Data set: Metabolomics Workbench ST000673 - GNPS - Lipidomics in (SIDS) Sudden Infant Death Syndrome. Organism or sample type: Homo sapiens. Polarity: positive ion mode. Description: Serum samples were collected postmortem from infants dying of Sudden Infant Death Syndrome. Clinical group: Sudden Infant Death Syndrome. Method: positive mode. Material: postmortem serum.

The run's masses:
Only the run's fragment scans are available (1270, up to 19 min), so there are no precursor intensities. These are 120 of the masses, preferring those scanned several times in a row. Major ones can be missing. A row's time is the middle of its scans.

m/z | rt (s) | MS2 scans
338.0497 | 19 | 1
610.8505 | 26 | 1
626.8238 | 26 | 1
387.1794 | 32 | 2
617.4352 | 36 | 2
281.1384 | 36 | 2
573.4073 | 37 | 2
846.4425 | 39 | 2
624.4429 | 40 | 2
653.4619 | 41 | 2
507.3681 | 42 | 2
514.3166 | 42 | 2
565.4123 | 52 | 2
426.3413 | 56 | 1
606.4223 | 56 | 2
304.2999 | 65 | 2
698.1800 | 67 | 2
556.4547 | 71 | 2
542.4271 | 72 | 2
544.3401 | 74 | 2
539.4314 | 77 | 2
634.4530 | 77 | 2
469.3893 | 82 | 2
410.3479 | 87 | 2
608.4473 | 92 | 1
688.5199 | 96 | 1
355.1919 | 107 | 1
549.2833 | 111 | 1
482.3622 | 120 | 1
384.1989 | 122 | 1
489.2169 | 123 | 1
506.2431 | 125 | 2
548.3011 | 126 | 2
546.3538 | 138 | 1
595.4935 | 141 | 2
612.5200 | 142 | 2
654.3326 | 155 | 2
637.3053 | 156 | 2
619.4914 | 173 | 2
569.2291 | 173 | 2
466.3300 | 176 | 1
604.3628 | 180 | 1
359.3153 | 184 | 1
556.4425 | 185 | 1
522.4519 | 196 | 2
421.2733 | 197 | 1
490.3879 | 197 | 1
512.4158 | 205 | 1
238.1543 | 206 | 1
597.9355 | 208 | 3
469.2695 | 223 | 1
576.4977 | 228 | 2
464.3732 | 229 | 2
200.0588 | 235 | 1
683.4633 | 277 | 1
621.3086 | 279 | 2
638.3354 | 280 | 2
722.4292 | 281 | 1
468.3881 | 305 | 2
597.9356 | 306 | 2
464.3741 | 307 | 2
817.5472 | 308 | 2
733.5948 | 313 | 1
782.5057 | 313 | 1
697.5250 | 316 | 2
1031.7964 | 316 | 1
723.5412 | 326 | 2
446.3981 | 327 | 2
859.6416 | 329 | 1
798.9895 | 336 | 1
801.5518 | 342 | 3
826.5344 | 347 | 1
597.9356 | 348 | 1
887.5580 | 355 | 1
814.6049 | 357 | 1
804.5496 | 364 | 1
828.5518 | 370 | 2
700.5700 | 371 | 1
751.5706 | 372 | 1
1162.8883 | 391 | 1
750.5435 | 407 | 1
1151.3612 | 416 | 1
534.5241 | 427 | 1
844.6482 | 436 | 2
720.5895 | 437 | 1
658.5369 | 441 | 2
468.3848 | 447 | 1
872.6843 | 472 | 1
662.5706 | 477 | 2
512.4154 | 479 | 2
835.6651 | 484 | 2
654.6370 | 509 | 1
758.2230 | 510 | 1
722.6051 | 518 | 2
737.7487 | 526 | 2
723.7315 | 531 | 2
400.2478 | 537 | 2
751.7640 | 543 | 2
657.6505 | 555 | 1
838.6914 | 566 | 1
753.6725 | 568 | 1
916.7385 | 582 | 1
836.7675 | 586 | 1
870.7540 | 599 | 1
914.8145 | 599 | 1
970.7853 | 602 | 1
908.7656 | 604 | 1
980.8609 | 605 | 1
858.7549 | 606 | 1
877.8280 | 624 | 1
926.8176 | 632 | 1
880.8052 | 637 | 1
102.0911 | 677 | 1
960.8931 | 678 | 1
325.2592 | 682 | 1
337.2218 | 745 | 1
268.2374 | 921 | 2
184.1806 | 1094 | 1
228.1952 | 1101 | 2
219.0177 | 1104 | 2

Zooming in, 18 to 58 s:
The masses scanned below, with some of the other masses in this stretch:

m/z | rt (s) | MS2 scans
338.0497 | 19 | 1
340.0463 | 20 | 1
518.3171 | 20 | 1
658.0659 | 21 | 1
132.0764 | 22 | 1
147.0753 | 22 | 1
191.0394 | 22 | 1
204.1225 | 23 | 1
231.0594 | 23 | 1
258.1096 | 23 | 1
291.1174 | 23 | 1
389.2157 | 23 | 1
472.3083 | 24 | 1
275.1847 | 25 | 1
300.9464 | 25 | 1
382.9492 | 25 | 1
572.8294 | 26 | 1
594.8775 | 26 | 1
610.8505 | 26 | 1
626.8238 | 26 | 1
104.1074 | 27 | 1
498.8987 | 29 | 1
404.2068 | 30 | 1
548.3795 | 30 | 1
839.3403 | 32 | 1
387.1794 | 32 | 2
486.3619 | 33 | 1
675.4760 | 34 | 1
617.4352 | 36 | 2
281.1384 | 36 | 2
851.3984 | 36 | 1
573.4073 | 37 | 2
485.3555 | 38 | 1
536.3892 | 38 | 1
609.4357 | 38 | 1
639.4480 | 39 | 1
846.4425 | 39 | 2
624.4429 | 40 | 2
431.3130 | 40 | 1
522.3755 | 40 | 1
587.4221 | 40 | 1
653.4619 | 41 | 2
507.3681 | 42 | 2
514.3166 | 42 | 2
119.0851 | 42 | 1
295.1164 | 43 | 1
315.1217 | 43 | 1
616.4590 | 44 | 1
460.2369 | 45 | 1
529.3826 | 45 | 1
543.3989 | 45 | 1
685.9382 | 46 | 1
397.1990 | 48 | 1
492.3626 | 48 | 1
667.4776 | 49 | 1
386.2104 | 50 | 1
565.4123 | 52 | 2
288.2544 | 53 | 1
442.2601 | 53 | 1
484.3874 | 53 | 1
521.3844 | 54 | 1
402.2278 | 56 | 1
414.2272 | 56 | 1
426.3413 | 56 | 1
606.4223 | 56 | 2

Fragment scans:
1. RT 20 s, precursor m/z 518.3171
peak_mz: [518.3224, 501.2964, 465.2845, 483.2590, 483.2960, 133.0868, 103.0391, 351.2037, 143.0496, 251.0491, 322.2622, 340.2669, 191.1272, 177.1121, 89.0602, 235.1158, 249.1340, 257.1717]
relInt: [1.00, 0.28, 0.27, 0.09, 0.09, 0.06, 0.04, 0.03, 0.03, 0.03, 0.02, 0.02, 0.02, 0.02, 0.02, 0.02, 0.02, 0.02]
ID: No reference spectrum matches. Formula: undetermined. Small ions: 133.0868 C6H13O3+, 103.0391 C4H7O3+, 89.0602 C4H9O2+.

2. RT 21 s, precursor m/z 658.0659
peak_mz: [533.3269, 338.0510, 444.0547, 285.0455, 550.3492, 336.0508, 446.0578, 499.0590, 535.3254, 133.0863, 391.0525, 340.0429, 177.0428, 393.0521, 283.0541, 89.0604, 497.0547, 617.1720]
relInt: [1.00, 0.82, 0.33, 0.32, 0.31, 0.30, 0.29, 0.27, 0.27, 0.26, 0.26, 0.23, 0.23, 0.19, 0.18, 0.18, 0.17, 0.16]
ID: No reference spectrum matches. Formula: undetermined. Small ions: 133.0863 C6H13O3+, 89.0604 C4H9O2+.

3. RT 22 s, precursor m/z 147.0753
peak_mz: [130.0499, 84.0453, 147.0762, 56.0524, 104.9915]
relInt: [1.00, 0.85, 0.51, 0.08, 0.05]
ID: [M+H]+ of C5H10N2O3: Glutamine, NC(=O)CCC(N)C(=O)O.
Ranked candidates for C5H10N2O3 [M+H]+: 91% Glutamine, NC(=O)CCC(N)C(=O)O; 9% other
Fragment ions: m/z 84.0453 C4H6NO+ (loss of CH5NO2); m/z 130.0499 C5H8NO3+ (loss of NH3); m/z 147.0762 C5H11N2O3+ precursor

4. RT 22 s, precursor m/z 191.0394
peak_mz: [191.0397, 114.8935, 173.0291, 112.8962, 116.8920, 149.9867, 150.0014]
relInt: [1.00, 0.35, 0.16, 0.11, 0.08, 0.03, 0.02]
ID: Elutes with scan 3, and the two masses fit one molecule, C5H10N2O3, as [M+H]+ there and [M+2Na-H]+ here. Without that clue: Likely inorganic or metal-containing ion.

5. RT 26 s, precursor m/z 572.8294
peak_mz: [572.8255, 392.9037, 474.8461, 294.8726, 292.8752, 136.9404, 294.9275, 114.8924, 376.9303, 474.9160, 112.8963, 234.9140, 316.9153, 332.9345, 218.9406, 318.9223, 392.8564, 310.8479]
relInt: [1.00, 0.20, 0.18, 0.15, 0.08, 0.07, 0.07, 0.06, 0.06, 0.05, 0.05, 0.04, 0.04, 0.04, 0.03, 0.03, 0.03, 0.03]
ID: Likely inorganic or metal-containing ion.

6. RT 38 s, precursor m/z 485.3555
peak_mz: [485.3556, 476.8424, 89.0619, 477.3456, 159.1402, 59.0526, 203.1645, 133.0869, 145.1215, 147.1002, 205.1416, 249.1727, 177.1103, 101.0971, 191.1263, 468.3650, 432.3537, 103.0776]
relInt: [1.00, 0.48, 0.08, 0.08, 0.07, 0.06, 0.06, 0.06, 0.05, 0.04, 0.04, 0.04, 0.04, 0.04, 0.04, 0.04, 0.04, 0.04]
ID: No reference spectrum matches. Formula: undetermined. Small ions: 133.0869 C6H13O3+, 101.0971 C6H13O+.

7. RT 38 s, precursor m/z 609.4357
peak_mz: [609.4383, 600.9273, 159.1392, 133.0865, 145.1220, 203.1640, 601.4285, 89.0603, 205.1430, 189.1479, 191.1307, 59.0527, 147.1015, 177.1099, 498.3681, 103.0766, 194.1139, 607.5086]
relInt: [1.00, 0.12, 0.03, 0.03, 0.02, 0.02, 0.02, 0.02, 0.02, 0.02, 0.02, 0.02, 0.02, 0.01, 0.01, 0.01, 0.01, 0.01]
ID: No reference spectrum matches. Formula: undetermined. Small ions: 133.0865 C6H13O3+, 89.0603 C4H9O2+.

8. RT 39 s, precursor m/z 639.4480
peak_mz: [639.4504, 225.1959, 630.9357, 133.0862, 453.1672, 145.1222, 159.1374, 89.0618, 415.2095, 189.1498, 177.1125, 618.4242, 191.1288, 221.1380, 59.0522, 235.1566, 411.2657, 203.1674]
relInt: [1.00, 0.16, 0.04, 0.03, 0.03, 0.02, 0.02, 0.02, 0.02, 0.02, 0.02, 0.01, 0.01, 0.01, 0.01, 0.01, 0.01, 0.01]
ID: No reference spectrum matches. Formula: undetermined. Small ions: 133.0862 C6H13O3+.

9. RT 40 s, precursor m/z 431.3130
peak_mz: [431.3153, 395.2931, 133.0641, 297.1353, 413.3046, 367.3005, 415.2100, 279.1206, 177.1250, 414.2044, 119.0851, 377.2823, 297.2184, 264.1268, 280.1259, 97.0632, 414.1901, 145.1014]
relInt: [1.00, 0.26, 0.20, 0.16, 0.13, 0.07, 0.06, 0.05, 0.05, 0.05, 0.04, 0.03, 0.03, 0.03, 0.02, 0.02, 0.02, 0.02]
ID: [M+H]+ of C27H42O4, probably CC(CCCC(C)C1CCC2C3C(O)CC4=CC(=O)CCC4(C)C3CCC12C)C(=O)O.
Ranked candidates for C27H42O4 [M+H]+: 72% CC(CCCC(C)C1CCC2C3C(O)CC4=CC(=O)CCC4(C)C3CCC12C)C(=O)O; 4% CC(CCCC(C)C1(O)CCC2C3CCC4=CC(=O)CCC4(C)C3CCC21C)C(=O)O; 24% other
Fragment ions: m/z 119.0851 C9H11+; m/z 133.0641 C9H9O+; m/z 145.1014 C11H13+; m/z 367.3005 C26H39O+ (loss of CH2O2 + H2O); m/z 377.2823 C27H37O+ (loss of 3 H2O); m/z 395.2931 C27H39O2+ (loss of 2 H2O); m/z 413.3046 C27H41O3+ (loss of H2O); m/z 431.3153 C27H43O4+ precursor

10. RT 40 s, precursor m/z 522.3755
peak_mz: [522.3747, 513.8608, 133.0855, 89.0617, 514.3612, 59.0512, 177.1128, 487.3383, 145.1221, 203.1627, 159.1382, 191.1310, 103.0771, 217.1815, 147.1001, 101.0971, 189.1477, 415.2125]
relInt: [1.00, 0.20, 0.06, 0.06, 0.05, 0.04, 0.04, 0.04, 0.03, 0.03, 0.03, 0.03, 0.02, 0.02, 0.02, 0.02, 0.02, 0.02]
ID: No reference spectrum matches. Formula: undetermined. Precursor loses H2O + NH3 to 487.3383. Small ions: 101.0971 C6H13O+.

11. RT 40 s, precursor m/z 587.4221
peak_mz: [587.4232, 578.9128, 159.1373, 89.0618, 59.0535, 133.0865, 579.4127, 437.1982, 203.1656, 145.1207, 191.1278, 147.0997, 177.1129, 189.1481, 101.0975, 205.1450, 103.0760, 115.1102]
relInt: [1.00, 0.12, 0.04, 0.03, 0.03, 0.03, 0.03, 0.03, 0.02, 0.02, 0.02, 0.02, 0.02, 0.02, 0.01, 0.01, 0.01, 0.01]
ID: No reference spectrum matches. Formula: undetermined. Small ions: 133.0865 C6H13O3+, 103.0760 C5H11O2+.

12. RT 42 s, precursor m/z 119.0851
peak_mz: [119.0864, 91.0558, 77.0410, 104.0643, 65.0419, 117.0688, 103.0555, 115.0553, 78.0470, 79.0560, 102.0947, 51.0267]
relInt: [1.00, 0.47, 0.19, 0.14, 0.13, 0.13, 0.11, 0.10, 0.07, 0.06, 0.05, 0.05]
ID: Best ion formula, uncertain: C9H11+. Possibly formed in the source.

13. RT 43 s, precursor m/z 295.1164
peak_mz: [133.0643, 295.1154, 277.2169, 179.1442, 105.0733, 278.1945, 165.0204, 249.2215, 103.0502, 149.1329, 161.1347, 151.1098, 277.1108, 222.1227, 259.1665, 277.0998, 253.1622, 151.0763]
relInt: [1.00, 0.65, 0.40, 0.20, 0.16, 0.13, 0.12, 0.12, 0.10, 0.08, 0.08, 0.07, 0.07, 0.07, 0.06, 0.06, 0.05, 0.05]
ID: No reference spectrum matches. Formula: undetermined. Precursor loses C6H10O5 to 133.0643. Small ions: 149.1329 C11H17+, 103.0502 C3H7N2O2+.

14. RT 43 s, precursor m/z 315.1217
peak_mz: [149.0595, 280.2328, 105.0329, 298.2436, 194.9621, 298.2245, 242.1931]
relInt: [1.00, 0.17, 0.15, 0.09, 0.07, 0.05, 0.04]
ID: Best ion formula, uncertain: C18H19O5+. Another ion of the same compound would help confirm this.
Fragment ions: m/z 105.0329 C7H5O+; m/z 149.0595 C9H9O2+

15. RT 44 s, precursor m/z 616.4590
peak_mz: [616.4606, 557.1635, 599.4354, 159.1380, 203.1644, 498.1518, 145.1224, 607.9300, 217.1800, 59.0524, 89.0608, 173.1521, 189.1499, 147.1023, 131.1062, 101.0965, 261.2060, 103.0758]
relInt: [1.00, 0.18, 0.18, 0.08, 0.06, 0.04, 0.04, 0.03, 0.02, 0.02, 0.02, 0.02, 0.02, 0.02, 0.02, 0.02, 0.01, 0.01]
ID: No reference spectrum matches. Formula: undetermined. Precursor loses NH3 to 599.4354. Small ions: 147.1023 C7H15O3+, 103.0758 C5H11O2+, 101.0965 C6H13O+.

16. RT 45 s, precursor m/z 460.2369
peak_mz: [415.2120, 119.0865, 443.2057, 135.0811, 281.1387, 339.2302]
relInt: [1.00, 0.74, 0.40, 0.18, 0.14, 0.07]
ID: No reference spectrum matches. Formula: undetermined. Small ions: 135.0811 C9H11O+, 119.0865 C9H11+.

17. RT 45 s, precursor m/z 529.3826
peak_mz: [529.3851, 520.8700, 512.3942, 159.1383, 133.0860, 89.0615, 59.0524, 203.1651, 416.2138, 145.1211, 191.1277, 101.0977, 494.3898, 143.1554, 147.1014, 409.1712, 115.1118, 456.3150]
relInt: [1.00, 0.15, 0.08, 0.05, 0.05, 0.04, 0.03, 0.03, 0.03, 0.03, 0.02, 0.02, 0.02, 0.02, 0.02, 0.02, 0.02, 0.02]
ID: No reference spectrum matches. Formula: undetermined. Small ions: 159.1383 C9H19O2+.

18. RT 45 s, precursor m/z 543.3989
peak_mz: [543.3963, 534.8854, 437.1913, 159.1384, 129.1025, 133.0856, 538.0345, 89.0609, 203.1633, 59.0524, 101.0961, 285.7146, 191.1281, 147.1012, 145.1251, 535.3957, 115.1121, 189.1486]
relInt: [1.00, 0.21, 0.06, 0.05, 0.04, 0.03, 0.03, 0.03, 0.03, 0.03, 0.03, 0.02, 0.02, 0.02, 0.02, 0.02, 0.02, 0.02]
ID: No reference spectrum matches. Formula: undetermined. Small ions: 159.1384 C9H19O2+, 129.1025 C6H13N2O+, 115.1121 C7H15O+.

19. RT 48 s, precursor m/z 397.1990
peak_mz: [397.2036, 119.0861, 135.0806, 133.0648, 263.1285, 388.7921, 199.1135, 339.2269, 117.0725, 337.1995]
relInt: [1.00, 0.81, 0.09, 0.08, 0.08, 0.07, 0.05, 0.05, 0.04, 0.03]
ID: Ion formula C24H29O5+; adduct and structure open. A better scan would help confirm this.
Ranked candidates for C24H30O6 [M+H-H2O]+: 17% Dimethyldibenzylidene sorbitol, Cc1ccc(C2OC3COC(c4ccc(C)c(C)c4)OC3C(C(O)CO)O2)cc1C; 6% Cc1ccc(C)c(C2OC3COC(c4cc(C)ccc4C)OC3C(C(O)CO)O2)c1; 77% other
Fragment ions: m/z 119.0861 C9H11+; m/z 133.0648 C9H9O+; m/z 135.0806 C9H11O+; m/z 263.1285 C15H19O4+; m/z 397.2036 C24H29O5+ precursor

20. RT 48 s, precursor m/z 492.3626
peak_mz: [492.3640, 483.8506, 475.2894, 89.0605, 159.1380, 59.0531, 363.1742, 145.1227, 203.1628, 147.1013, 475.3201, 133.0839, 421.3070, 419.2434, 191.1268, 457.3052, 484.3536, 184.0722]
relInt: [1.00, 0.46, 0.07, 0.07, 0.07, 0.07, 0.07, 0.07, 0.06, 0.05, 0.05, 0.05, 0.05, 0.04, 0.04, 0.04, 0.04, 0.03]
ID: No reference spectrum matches. Formula: undetermined. Small ions: 145.1227 C8H17O2+, 89.0605 C4H9O2+.

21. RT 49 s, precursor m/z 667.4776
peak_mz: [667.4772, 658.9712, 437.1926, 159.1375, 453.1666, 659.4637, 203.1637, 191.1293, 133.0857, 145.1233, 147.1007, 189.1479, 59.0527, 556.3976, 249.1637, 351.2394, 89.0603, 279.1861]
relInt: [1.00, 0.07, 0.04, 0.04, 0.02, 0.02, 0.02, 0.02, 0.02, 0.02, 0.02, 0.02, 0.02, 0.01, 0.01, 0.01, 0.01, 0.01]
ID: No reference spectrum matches. Formula: undetermined. Small ions: 145.1233 C8H17O2+, 89.0603 C4H9O2+.

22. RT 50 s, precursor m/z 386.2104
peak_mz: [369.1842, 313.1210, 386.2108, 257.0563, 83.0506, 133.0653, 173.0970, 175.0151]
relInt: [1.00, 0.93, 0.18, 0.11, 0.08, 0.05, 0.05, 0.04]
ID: Best ion formula, uncertain: C19H33NO5P+.
Fragment ions: m/z 133.0653 C9H9O+; m/z 173.0970 C12H13O+; m/z 175.0151 C6H8O4P+; m/z 257.0563 C11H14O5P+; m/z 313.1210 C15H22O5P+ (loss of C4H11N); m/z 369.1842 C19H30O5P+ (loss of NH3); m/z 386.2108 C19H33NO5P+ precursor

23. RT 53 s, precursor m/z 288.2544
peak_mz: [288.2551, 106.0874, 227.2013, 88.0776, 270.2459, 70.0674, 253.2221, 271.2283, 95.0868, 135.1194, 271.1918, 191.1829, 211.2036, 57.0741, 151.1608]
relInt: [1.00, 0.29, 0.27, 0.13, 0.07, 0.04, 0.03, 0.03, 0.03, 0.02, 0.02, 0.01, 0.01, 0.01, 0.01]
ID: Best ion formula, uncertain: C16H34NO3+. A better scan would help confirm this.
Ranked candidates for C16H33NO3 [M+H]+: 34% Lauryl diethanolamide, CCCCCCCCCCCC(=O)N(CCO)CCO; 66% other
Fragment ions: m/z 106.0874 C4H12NO2+; m/z 227.2013 C14H27O2+ (loss of C2H7NO); m/z 271.2283 C16H31O3+ (loss of NH3); m/z 288.2551 C16H34NO3+ precursor

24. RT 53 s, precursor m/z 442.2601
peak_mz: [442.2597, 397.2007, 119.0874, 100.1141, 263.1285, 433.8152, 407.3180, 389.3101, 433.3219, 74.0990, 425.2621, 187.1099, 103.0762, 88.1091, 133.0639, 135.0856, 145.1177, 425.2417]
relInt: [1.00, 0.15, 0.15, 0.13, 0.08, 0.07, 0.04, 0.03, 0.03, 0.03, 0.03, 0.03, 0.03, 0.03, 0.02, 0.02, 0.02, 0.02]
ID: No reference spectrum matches. Formula: undetermined. Small ions: 103.0762 C5H11O2+.

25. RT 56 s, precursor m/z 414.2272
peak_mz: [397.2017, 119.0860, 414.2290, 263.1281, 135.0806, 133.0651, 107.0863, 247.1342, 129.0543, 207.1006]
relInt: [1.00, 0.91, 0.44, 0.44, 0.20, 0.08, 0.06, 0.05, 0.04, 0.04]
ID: Likely formula C24H28O5 ([M+NH4]+, ion C24H32NO5+).
Fragment ions: m/z 107.0863 C8H11+; m/z 119.0860 C9H11+; m/z 129.0543 C6H9O3+; m/z 133.0651 C9H9O+; m/z 135.0806 C9H11O+; m/z 247.1342 C15H19O3+; m/z 263.1281 C15H19O4+; m/z 397.2017 C24H29O5+ (loss of NH3); m/z 414.2290 C24H32NO5+ precursor

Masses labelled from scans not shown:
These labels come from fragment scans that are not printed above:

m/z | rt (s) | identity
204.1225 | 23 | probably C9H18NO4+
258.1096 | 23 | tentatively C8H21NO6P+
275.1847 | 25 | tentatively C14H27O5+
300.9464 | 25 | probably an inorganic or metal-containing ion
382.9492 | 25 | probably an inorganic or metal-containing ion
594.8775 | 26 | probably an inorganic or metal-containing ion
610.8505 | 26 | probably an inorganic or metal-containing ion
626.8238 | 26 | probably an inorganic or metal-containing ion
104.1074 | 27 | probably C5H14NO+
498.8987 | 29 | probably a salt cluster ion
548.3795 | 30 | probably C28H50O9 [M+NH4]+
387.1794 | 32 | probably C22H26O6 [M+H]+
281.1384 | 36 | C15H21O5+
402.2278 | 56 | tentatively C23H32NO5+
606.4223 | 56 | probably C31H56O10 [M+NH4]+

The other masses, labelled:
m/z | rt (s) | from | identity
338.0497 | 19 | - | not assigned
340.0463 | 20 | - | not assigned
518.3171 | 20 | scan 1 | not assigned
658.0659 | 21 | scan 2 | not assigned
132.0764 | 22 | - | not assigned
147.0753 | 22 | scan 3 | Glutamine, C5H10N2O3 [M+H]+
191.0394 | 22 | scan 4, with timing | probably [M+2Na-H]+ of the molecule that gives 147.0753 (Glutamine)
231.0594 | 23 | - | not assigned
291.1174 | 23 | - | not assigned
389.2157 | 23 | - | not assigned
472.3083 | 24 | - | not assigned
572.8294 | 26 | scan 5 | probably an inorganic or metal-containing ion
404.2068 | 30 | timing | probably [M+NH4]+ of the molecule that gives 387.1794 (C22H26O6)
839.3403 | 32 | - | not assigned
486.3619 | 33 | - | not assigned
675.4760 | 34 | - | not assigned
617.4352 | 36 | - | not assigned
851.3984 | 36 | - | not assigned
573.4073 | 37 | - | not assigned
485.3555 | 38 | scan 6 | not assigned
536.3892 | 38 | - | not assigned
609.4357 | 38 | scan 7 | not assigned
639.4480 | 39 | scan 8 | not assigned
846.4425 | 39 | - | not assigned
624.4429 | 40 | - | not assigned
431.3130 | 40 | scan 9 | likely CC(CCCC(C)C1CCC2C3C(O)CC4=CC(=O)CCC4(C)C3CCC12C)C(=O)O, C27H42O4 [M+H]+
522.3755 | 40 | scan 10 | not assigned
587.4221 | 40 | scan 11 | not assigned
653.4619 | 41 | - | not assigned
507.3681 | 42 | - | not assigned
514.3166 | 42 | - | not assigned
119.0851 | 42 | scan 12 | tentatively C9H11+
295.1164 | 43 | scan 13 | not assigned
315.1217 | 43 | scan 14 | tentatively C18H19O5+
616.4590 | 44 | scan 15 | not assigned
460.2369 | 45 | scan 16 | not assigned
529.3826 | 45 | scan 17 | not assigned
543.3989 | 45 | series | probably an ethoxylated polymer, one of a series 44.026 Da apart in neutral mass
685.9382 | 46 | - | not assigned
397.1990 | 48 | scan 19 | probably C24H29O5+
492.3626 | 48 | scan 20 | not assigned
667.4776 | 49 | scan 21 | not assigned
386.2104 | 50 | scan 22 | tentatively C19H33NO5P+
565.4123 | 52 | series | probably an ethoxylated polymer, one of a series 44.026 Da apart in neutral mass
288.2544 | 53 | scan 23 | tentatively C16H34NO3+
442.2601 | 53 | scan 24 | not assigned
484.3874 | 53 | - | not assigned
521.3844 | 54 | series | probably an ethoxylated polymer, one of a series 44.026 Da apart in neutral mass
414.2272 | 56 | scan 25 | probably C24H28O5 [M+NH4]+
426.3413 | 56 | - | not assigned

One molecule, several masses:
- At 22 s, 2 masses probably come from one molecule, Glutamine (C5H10N2O3): 147.0753 [M+H]+ and 191.0394 [M+2Na-H]+.
- At 32 s, 2 masses probably come from one molecule, C22H26O6: 387.1794 [M+H]+ and 404.2068 [M+NH4]+.